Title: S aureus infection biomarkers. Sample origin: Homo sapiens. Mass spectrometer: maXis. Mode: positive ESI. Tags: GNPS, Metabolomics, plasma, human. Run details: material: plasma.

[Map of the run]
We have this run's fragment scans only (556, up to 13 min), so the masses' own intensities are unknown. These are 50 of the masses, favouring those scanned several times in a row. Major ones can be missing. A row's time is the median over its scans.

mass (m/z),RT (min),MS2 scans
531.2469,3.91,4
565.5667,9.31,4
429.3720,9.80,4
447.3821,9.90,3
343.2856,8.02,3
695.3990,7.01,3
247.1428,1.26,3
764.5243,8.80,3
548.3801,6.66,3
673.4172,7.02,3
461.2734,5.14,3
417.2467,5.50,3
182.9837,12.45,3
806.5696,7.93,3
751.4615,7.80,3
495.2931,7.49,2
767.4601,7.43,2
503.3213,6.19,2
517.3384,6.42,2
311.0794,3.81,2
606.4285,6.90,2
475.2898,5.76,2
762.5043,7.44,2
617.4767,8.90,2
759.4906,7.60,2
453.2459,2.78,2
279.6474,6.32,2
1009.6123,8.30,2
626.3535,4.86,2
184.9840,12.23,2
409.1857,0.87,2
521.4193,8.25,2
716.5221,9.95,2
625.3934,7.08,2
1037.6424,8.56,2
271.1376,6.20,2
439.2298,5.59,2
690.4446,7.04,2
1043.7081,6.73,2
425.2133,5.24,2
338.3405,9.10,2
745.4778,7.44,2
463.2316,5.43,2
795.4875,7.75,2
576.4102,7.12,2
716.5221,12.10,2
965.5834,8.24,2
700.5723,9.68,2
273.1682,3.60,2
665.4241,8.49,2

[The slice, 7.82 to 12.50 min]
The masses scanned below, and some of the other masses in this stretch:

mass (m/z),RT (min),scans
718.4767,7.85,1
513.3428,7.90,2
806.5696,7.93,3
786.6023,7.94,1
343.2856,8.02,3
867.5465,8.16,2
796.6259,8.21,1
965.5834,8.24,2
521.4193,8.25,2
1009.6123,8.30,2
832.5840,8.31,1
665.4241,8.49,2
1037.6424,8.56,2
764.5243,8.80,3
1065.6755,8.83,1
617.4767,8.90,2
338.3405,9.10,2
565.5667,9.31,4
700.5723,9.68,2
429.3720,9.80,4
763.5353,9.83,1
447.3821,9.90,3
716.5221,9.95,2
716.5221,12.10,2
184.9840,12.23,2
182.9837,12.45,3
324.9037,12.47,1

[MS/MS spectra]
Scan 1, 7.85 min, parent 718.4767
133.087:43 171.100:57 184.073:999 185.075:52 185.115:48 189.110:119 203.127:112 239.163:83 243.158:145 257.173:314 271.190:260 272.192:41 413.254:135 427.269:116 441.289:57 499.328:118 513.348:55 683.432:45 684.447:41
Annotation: Level 4: C41H69NO7P+.
Peak formulas, by exact mass: m/z 171.100 C9H15O3+; m/z 185.115 C10H17O3+; m/z 189.110 C9H17O4+; m/z 203.127 C10H19O4+; m/z 239.163 C14H23O3+; m/z 243.158 C13H23O4+; m/z 257.173 C14H25O4+; m/z 271.190 C15H27O4+; m/z 499.328 C31H48O3P+; m/z 683.432 C41H64O6P+

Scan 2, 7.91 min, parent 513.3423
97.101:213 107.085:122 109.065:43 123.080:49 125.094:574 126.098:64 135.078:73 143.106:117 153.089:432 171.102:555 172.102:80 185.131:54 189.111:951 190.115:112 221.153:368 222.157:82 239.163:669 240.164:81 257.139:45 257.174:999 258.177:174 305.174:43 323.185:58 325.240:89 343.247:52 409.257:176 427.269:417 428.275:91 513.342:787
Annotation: Tentative composition C28H49O8+.
Peak formulas, by exact mass: m/z 97.101 C7H13+; m/z 107.085 C8H11+; m/z 109.065 C7H9O+; m/z 123.080 C8H11O+; m/z 125.094 C8H13O+; m/z 135.078 C9H11O+; m/z 143.106 C8H15O2+; m/z 153.089 C9H13O2+; m/z 171.102 C9H15O3+; m/z 185.131 C14H17+; m/z 189.111 C9H17O4+; m/z 221.153 C14H21O2+; m/z 239.163 C14H23O3+; m/z 257.139 C13H21O5+; m/z 257.174 C14H25O4+; m/z 323.185 C18H27O5+; m/z 343.247 C19H35O5+; m/z 409.257 C23H37O6+; m/z 427.269 C23H39O7+; m/z 513.342 C28H49O8+ (precursor)

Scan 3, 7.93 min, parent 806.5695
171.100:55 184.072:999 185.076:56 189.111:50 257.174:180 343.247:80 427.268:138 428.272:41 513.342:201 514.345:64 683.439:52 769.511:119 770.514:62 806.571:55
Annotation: Level 3: PC 38:6 | C46H80NO8P | [M+H]+. Sum composition; the individual chains are not resolved.
Peak formulas, by exact mass: m/z 171.100 C9H15O3+; m/z 189.111 C9H17O4+; m/z 257.174 C14H25O4+; m/z 343.247 C19H35O5+; m/z 806.571 C46H81NO8P+ (precursor)

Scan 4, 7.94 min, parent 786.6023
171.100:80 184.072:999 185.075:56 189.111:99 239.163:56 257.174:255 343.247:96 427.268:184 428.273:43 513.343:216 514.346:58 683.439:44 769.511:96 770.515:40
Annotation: phosphatidylcholine; PC 36:2; C44H84NO8P; [M+H]+.
Peak formulas, by exact mass: m/z 171.100 C9H15O3+; m/z 189.111 C9H17O4+; m/z 239.163 C14H23O3+; m/z 257.174 C14H25O4+; m/z 343.247 C19H35O5+

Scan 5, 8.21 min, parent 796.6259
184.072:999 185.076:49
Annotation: Tentatively the lipid PC O-38:4 (C46H86NO7P, [M+H]+).

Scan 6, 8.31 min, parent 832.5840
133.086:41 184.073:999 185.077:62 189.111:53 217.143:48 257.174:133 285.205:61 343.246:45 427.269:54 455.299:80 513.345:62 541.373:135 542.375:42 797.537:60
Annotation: phosphatidylcholine; PC 40:7; C48H82NO8P; [M+H]+. Sum composition; the individual chains are not resolved.
Peak formulas, by exact mass: m/z 189.111 C9H17O4+; m/z 217.143 C11H21O4+; m/z 257.174 C14H25O4+; m/z 285.205 C16H29O4+; m/z 343.246 C19H35O5+; m/z 797.537 C48H78O7P+

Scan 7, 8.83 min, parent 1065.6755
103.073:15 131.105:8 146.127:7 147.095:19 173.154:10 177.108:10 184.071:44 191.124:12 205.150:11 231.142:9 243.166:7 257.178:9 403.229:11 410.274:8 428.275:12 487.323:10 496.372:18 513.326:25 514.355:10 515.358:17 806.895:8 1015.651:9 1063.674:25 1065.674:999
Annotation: Fragments with one fitting formula: 173.154 C10H21O2+, 146.127 C6H16N3O+.

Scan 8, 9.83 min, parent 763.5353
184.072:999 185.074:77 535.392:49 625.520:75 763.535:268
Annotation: Likely the lipid SM 38:7;O3 (C43H75N2O7P, [M+H]+).

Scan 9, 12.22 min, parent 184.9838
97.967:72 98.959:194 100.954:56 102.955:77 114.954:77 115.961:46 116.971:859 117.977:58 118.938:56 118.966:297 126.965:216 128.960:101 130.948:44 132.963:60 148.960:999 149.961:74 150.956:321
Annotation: Reads as inorganic or metal-containing ion.

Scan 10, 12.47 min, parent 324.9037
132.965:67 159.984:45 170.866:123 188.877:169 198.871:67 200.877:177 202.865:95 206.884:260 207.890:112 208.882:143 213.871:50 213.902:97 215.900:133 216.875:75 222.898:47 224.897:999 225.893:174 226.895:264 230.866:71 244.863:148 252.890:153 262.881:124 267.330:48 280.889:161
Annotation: Reads as inorganic or metal-containing ion.

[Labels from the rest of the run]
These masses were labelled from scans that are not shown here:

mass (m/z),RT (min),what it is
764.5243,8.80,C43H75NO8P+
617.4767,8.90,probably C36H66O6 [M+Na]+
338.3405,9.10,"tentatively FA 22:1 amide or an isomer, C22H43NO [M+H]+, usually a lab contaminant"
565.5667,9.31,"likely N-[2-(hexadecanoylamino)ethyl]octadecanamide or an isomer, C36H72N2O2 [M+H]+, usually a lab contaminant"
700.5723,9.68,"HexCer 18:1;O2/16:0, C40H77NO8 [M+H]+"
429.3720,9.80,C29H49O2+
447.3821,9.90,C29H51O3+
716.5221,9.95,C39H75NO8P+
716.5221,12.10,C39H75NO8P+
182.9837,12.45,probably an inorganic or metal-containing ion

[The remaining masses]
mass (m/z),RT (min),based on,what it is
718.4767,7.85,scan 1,C41H69NO7P+
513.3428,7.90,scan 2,tentatively C28H49O8+
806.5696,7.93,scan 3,"PC 38:6, C46H80NO8P [M+H]+"
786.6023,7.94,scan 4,"PC 36:2, C44H84NO8P [M+H]+"
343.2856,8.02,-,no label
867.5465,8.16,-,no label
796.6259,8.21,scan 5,"tentatively PC O-38:4, C46H86NO7P [M+H]+"
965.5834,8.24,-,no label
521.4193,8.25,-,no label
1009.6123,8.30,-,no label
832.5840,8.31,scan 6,"PC 40:7, C48H82NO8P [M+H]+"
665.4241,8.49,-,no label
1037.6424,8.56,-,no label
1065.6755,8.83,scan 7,no label
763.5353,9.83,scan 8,"likely SM 38:7;O3, C43H75N2O7P [M+H]+"
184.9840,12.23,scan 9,probably an inorganic or metal-containing ion
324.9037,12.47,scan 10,probably an inorganic or metal-containing ion